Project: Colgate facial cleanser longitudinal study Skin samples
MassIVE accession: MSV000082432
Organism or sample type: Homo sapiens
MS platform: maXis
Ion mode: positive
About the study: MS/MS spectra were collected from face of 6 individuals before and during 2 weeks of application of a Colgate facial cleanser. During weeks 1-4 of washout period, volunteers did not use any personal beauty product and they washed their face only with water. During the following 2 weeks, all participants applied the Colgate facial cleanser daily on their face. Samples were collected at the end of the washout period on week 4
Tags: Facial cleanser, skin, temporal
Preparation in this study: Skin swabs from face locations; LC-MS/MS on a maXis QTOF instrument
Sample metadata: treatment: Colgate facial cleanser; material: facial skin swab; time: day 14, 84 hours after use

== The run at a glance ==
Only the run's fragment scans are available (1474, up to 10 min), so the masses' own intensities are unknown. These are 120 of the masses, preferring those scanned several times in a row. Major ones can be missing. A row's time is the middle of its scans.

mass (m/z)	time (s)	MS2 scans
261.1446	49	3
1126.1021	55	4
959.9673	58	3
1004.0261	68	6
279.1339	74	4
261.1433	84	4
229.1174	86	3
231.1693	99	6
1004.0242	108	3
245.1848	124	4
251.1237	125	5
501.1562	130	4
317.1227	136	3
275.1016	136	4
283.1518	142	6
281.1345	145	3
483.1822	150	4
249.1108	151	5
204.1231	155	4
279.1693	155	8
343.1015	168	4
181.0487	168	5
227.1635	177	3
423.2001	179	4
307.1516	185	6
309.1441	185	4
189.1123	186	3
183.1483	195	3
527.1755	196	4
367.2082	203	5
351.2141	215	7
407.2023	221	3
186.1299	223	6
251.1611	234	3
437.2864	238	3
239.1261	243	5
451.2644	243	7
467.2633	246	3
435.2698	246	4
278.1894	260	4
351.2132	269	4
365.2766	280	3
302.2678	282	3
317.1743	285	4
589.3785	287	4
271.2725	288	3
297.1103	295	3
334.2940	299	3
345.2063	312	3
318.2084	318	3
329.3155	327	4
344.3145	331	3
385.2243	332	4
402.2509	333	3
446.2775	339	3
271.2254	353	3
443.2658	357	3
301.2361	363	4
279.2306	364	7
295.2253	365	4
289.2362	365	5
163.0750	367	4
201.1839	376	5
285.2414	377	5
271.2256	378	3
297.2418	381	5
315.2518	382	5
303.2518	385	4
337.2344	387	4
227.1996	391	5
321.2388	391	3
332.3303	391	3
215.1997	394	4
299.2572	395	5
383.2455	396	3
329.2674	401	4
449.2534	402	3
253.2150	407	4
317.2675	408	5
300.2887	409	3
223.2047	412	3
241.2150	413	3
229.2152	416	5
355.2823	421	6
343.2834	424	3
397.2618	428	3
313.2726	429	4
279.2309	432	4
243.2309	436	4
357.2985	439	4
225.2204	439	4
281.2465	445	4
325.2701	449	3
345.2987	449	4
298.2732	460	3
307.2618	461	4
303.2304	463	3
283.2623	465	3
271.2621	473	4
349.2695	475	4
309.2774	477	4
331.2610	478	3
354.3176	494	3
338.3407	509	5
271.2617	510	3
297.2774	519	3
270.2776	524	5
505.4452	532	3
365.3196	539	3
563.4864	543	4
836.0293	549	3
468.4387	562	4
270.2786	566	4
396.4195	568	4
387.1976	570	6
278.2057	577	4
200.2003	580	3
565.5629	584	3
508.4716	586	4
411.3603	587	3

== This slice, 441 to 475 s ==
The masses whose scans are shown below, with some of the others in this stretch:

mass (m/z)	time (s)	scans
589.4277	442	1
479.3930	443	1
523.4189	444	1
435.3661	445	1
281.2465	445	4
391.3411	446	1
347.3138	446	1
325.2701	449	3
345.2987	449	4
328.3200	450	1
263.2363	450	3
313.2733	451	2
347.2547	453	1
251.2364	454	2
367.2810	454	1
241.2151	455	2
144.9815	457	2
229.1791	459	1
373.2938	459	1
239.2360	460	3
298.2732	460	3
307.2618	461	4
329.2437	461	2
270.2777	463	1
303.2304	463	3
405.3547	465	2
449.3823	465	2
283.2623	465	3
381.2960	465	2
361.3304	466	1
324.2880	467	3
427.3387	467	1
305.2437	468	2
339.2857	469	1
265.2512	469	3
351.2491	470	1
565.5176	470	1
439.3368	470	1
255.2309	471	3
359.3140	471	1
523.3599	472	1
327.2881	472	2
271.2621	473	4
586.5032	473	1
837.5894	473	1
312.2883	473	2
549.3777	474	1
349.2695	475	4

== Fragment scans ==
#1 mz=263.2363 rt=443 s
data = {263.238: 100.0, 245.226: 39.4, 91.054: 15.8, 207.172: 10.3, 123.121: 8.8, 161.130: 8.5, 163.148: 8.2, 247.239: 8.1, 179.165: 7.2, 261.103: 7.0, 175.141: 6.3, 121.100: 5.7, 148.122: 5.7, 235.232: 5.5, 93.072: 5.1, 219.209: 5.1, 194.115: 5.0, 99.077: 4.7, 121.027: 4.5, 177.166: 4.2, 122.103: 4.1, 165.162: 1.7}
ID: Ion formula C18H31O+; adduct and structure open.

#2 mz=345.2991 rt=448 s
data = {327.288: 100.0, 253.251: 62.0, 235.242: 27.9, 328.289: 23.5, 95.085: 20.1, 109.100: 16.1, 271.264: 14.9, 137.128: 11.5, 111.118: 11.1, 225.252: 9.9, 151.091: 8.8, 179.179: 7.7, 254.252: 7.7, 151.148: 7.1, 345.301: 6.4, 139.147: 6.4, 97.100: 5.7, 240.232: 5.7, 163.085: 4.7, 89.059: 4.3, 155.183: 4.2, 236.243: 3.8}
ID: A weak lead: MG 17:0, C20H40O4, [M+H]+.
Peak assignments:
95.085: C7H11+
109.100: C8H13+
111.118: C8H15+
139.147: C10H19+
151.148: C11H19+
179.179: C13H23+
235.242: C17H31+
253.251: C17H33O+ (C3H8O3 lost)
271.264: C17H35O2+ (C3H6O2 lost)
327.288: C20H39O3+ (H2O lost)
345.301: precursor

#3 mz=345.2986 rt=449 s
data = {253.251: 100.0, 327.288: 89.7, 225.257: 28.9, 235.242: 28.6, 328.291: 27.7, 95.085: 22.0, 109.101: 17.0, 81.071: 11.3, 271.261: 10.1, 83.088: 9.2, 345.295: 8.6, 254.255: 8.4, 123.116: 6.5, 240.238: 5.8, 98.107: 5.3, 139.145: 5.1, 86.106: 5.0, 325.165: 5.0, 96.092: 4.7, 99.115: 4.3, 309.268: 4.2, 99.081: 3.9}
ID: A weak lead: MG 17:0, C20H40O4, [M+H]+.
Peak assignments:
81.071: C6H9+
95.085: C7H11+
99.115: C7H15+
109.101: C8H13+
123.116: C9H15+
225.257: C16H33+ (C4H8O4 lost)
235.242: C17H31+
253.251: C17H33O+ (C3H8O3 lost)
271.261: C17H35O2+ (C3H6O2 lost)
327.288: C20H39O3+ (H2O lost)

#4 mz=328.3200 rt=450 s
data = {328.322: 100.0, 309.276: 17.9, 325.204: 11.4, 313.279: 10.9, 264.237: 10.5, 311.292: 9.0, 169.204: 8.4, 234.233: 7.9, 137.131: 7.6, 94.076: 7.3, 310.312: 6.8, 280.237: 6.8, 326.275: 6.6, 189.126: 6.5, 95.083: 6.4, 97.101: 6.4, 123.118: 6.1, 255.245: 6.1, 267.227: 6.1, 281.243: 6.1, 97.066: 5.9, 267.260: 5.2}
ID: Tentative composition C20H42NO2+.

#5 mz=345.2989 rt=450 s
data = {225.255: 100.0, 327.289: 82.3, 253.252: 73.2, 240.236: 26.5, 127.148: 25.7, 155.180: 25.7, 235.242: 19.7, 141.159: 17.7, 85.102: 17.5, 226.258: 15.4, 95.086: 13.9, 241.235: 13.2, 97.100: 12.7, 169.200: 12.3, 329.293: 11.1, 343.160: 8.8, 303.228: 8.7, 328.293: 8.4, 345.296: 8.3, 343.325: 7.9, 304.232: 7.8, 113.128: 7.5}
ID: Ion formula C20H41O4+; adduct and structure open. A better scan would help confirm this.
Peak assignments:
85.102: C6H13+
95.086: C7H11+
97.100: C7H13+
127.148: C9H19+
155.180: C11H23+ (C9H18O4 lost)
235.242: C17H31+
253.252: C17H33O+ (C3H8O3 lost)
327.289: C20H39O3+ (H2O lost)
345.296: precursor

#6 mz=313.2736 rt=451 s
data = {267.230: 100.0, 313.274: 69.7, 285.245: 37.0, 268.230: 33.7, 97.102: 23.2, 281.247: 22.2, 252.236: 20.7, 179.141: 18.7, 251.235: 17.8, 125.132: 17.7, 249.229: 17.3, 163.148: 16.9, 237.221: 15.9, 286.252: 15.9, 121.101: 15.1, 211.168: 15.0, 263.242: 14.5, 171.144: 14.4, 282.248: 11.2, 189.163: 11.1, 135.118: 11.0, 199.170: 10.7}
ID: Tentative composition C19H37O3+.
Peak assignments:
97.102: C7H13+
121.101: C9H13+
125.132: C9H17+ (C10H20O3 lost)
163.148: C12H19+
199.170: C12H23O2+ (C7H14O lost)
211.168: C13H23O2+ (C6H14O lost)
237.221: C16H29O+ (C3H8O2 lost)
251.235: C17H31O+ (C2H6O2 lost)
267.230: C17H31O2+ (C2H6O lost)
281.247: C18H33O2+ (CH4O lost)
313.274: precursor

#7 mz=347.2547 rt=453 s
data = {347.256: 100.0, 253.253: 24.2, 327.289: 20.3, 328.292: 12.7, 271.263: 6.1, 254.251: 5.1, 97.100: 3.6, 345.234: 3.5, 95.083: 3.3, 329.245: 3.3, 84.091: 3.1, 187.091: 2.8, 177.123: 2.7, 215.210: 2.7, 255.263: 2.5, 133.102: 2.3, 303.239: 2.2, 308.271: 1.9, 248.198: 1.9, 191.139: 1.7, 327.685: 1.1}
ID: Ion formula C20H36NaO3+; adduct and structure open. Another ion of the same compound would help confirm this.

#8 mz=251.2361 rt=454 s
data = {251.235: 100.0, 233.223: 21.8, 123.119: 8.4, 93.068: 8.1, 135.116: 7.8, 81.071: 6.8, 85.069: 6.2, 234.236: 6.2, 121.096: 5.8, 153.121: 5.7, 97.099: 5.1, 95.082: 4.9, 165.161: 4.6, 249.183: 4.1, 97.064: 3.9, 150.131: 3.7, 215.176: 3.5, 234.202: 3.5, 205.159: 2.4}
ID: C17H31O+; most likely C17H30O as [M+H]+. No structure assigned.

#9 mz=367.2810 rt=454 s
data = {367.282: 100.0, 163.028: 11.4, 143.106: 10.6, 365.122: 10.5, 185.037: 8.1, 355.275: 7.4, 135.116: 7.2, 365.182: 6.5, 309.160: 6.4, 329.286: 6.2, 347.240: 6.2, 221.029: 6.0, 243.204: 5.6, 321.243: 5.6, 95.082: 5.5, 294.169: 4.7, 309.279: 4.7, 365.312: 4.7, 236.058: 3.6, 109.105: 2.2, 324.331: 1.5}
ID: Appears at about the same time as scan 2, and together they fit one molecule, C20H40O4, as [M+H]+ there and [M+Na]+ here. That would make the ion C20H40NaO4+.

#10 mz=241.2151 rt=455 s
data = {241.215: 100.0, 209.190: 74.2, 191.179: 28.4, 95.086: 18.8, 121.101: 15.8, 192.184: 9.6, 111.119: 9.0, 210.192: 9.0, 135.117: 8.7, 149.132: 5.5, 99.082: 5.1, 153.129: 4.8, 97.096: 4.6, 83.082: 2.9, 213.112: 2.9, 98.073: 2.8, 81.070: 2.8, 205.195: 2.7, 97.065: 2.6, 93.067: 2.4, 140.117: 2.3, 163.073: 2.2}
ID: A weak lead: FA 14:1 methyl ester, C15H28O2, [M+H]+.
Peak assignments:
95.086: C7H11+ (C8H18O2 lost)
121.101: C9H13+
191.179: C14H23+
209.190: C14H25O+ (CH4O lost)
241.215: precursor

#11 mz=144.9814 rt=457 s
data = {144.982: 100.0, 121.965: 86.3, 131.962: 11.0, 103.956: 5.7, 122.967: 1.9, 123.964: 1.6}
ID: Likely inorganic or metal-containing ion.

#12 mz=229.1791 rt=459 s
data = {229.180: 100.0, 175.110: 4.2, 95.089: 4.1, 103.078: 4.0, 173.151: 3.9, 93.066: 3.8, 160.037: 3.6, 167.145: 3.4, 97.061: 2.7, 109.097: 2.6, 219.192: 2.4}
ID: Tentative composition C13H25O3+.

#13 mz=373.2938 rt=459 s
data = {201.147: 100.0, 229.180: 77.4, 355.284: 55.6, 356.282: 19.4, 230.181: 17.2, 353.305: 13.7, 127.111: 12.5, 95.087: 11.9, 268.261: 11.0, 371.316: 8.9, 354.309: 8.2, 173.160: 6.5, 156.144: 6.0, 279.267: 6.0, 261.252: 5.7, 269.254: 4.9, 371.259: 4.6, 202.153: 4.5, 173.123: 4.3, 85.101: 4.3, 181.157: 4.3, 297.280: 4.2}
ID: Tentative composition C21H41O5+.
Peak assignments:
85.101: C6H13+
95.087: C7H11+
127.111: C8H15O+
201.147: C11H21O3+ (C10H20O2 lost)
229.180: C13H25O3+ (C8H16O2 lost)
279.267: C19H35O+ (C2H6O4 lost)
297.280: C19H37O2+ (C2H4O3 lost)
355.284: C21H39O4+ (H2O lost)

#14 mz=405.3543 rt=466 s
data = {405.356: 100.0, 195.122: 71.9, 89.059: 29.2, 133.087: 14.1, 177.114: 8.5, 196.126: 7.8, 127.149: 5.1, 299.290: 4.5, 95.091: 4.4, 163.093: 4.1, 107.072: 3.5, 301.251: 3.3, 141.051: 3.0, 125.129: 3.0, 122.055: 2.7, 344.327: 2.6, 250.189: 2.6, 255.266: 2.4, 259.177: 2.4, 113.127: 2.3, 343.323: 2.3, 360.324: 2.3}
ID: [M+H]+ of C23H48O5; a weak lead is 2-[2-[2-(2-pentadecoxyethoxy)ethoxy]ethoxy]ethanol, CCCCCCCCCCCCCCCOCCOCCOCCOCCO or something close to it. Class: Organooxygen compounds. A better scan would help confirm this.
Peak assignments:
127.149: C9H19+
195.122: C8H19O5+
405.356: precursor

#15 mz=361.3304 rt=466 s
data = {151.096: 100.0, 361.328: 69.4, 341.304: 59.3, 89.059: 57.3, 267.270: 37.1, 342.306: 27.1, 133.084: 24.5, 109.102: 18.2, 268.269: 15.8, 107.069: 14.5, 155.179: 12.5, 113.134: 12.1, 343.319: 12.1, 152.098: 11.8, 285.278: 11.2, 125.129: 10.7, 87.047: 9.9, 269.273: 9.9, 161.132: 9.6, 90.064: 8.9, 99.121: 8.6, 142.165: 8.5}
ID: [M+H]+ of C21H44O4; a weak lead is 2-[2-(2-pentadecoxyethoxy)ethoxy]ethanol, CCCCCCCCCCCCCCCOCCOCCOCCO or something close to it.
Peak assignments:
109.102: C8H13+
113.134: C8H17+
151.096: C6H15O4+
155.179: C11H23+
161.132: C12H17+
267.270: C18H35O+
285.278: C18H37O2+ (C3H8O2 lost)
343.319: C21H43O3+ (H2O lost)
361.328: precursor

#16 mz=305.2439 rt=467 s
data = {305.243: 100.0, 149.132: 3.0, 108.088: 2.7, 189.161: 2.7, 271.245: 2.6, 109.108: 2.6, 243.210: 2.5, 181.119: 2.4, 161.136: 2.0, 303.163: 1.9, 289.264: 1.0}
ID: Ion formula C18H34NaO2+; adduct and structure open. Another ion of the same compound would help confirm this.

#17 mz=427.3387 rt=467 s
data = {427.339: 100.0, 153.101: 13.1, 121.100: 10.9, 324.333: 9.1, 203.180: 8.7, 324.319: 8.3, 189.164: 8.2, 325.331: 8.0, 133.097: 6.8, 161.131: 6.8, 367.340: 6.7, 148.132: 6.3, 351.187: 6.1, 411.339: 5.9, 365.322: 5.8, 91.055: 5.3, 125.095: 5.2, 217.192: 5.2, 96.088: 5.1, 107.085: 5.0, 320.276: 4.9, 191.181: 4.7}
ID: Appears at about the same time as scan 14, and the two masses fit one molecule, C23H48O5, as [M+H]+ there and [M+Na]+ here. The ion is then C23H48NaO5+.

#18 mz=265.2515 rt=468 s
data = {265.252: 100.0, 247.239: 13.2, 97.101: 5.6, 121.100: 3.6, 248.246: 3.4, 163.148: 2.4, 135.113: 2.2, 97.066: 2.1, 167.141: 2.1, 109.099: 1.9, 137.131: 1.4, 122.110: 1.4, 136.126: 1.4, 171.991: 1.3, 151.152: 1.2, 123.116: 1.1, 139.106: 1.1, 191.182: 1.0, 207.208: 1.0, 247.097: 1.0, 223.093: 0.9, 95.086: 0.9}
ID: Ion formula C18H33O+; adduct and structure open. A better scan would help confirm this.

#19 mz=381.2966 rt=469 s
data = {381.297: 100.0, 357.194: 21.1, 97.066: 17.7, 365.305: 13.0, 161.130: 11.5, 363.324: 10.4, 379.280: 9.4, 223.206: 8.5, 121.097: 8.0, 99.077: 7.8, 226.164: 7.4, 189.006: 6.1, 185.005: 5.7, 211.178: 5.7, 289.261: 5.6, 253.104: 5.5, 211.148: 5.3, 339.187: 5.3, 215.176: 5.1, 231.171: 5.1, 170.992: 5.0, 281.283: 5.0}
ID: Ion formula C21H42NaO4+; adduct and structure open. Another ion of the same compound would help confirm this.

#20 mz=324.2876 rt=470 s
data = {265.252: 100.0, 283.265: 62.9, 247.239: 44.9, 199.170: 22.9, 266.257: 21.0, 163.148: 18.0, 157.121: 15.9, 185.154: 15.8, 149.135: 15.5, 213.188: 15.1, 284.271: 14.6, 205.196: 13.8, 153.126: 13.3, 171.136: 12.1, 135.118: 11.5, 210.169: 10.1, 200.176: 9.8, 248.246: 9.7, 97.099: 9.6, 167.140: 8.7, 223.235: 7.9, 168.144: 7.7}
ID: Ion formula C20H38NO2+; adduct and structure open. A better scan would help confirm this.

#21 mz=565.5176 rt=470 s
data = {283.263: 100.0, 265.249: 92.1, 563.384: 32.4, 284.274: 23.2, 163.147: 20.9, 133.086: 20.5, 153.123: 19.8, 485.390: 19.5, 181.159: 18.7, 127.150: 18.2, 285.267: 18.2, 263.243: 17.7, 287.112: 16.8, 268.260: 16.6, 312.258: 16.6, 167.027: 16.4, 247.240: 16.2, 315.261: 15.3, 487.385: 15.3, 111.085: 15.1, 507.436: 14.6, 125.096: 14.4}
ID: Ion formula C36H69O4+; adduct and structure open. Some main peaks are unassigned, so the spectrum may be mixed.

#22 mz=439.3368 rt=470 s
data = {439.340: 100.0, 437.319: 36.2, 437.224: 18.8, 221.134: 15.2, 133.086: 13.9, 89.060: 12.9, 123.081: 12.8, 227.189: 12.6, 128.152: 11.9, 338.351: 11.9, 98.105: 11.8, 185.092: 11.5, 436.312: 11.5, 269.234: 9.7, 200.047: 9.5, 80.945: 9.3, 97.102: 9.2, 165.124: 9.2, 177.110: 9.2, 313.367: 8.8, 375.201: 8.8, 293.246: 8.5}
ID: Tentative composition C24H48NaO5+. Another ion of the same compound would help confirm this.

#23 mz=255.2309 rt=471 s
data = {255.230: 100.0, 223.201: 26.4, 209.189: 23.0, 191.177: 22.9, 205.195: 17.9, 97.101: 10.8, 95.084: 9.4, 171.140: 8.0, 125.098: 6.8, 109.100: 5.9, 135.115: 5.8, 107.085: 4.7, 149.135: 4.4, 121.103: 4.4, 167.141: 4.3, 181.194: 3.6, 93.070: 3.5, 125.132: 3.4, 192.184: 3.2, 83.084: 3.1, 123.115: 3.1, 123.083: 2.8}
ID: Ion formula C16H31O2+; adduct and structure open. A better scan would help confirm this.

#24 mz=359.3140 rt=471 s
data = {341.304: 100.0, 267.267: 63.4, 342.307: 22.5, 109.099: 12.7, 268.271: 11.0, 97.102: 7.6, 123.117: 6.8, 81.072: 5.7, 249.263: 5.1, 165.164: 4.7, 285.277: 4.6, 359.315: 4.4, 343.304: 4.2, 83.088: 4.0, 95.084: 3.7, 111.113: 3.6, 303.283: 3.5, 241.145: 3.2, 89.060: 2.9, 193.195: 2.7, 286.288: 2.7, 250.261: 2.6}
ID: Likely the lipid MG 18:0 (C21H42O4, [M+H]+).
Peak assignments:
97.102: C7H13+
123.117: C9H15+
165.164: C12H21+
267.267: C18H35O+ (C3H8O3 lost)
285.277: C18H37O2+ (C3H6O2 lost)
341.304: C21H41O3+ (H2O lost)
359.315: precursor

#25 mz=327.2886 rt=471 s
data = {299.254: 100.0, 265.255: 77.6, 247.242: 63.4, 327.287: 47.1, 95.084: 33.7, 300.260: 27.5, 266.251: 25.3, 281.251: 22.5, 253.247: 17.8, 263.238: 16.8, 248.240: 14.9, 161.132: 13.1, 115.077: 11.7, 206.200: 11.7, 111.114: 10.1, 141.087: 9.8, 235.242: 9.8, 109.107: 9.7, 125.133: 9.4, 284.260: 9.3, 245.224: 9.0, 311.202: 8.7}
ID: Tentative composition C20H39O3+. Some main peaks are unassigned, so the spectrum may be mixed.

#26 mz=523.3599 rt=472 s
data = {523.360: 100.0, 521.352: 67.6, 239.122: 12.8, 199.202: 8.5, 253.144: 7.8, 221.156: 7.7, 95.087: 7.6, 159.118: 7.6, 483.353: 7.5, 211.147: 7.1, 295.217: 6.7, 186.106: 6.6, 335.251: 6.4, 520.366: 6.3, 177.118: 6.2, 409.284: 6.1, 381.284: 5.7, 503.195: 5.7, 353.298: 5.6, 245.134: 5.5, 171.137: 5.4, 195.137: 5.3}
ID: Ion formula C28H52NaO7+; adduct and structure open. Another ion of the same compound would help confirm this.

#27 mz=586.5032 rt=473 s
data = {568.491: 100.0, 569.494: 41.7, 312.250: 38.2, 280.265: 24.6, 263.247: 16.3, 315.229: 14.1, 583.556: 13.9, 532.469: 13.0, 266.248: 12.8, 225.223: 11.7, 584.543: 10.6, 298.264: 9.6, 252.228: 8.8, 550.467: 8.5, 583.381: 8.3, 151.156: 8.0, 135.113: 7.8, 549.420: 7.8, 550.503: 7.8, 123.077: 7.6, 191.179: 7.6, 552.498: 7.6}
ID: Tentative composition C34H68NO6+.
Peak assignments:
191.179: C14H23+
225.223: C15H29O+
266.248: C17H32NO+
280.265: C18H34NO+
312.250: C18H34NO3+
315.229: C21H31O2+
568.491: C34H66NO5+ (H2O lost)

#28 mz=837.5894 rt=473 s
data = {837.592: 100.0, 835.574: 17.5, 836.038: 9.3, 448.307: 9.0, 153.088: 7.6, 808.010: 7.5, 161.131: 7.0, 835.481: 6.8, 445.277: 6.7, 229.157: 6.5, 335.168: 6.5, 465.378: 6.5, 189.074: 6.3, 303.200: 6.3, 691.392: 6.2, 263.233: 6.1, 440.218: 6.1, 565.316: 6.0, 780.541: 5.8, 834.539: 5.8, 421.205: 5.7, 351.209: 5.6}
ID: Tentative composition C42H86NaO14+. Another ion of the same compound would help confirm this.

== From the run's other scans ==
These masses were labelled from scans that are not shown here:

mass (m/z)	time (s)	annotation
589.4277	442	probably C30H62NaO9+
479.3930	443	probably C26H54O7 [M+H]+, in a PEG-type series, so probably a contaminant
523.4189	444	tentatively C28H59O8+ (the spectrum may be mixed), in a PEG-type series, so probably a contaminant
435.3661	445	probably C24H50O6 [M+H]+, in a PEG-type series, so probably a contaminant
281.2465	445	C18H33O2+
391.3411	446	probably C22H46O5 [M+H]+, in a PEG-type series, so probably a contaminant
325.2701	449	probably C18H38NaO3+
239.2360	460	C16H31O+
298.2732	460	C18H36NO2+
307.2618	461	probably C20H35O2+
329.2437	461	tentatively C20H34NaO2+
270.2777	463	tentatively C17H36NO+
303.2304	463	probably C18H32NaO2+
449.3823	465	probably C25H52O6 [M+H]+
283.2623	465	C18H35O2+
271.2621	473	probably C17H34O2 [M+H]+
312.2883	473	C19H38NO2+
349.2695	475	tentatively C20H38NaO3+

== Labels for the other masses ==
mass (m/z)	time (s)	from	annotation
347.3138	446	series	likely an ethoxylated polymer, in a series 44.026 Da apart in neutral mass
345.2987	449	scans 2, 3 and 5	tentatively MG 17:0, C20H40O4 [M+H]+
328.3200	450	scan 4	tentatively C20H42NO2+
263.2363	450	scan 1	probably C18H31O+
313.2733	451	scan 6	tentatively C19H37O3+
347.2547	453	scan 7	probably C20H36NaO3+
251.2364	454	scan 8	probably C17H30O [M+H]+
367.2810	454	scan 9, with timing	probably [M+Na]+ of the molecule that gives 345.2987 (tentatively MG 17:0)
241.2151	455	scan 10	tentatively FA 14:1 methyl ester, C15H28O2 [M+H]+
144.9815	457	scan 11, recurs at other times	probably an inorganic or metal-containing ion (perhaps background, or a peak's tail)
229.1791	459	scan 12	tentatively C13H25O3+
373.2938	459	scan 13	tentatively C21H41O5+
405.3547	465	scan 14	tentatively 2-[2-[2-(2-pentadecoxyethoxy)ethoxy]ethoxy]ethanol or an isomer, C23H48O5 [M+H]+, usually a lab contaminant
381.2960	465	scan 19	probably C21H42NaO4+
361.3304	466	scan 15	tentatively 2-[2-(2-pentadecoxyethoxy)ethoxy]ethanol or an isomer, C21H44O4 [M+H]+, usually a lab contaminant
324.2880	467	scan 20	probably C20H38NO2+
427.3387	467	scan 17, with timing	probably [M+Na]+ of the molecule that gives 405.3547 (C23H48O5), usually a lab contaminant
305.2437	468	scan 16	probably C18H34NaO2+
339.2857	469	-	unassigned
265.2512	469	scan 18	probably C18H33O+
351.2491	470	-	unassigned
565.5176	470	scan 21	probably C36H69O4+ (the spectrum may be mixed)
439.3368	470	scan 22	tentatively C24H48NaO5+
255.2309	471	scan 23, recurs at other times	probably C16H31O2+ (perhaps background, or a peak's tail)
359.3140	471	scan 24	likely MG 18:0, C21H42O4 [M+H]+
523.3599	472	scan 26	probably C28H52NaO7+
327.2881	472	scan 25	tentatively C20H39O3+ (the spectrum may be mixed)
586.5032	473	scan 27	tentatively C34H68NO6+
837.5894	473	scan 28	tentatively C42H86NaO14+
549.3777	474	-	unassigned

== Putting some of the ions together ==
- At 449 s, 2 masses probably come from one molecule, tentatively MG 17:0 (C20H40O4): 345.2987 [M+H]+ and 367.2810 [M+Na]+.
- At 465 s, 2 masses probably come from one molecule, tentatively 2-[2-[2-(2-pentadecoxyethoxy)ethoxy]ethoxy]ethanol or an isomer (C23H48O5), usually a lab contaminant: 405.3547 [M+H]+ and 427.3387 [M+Na]+.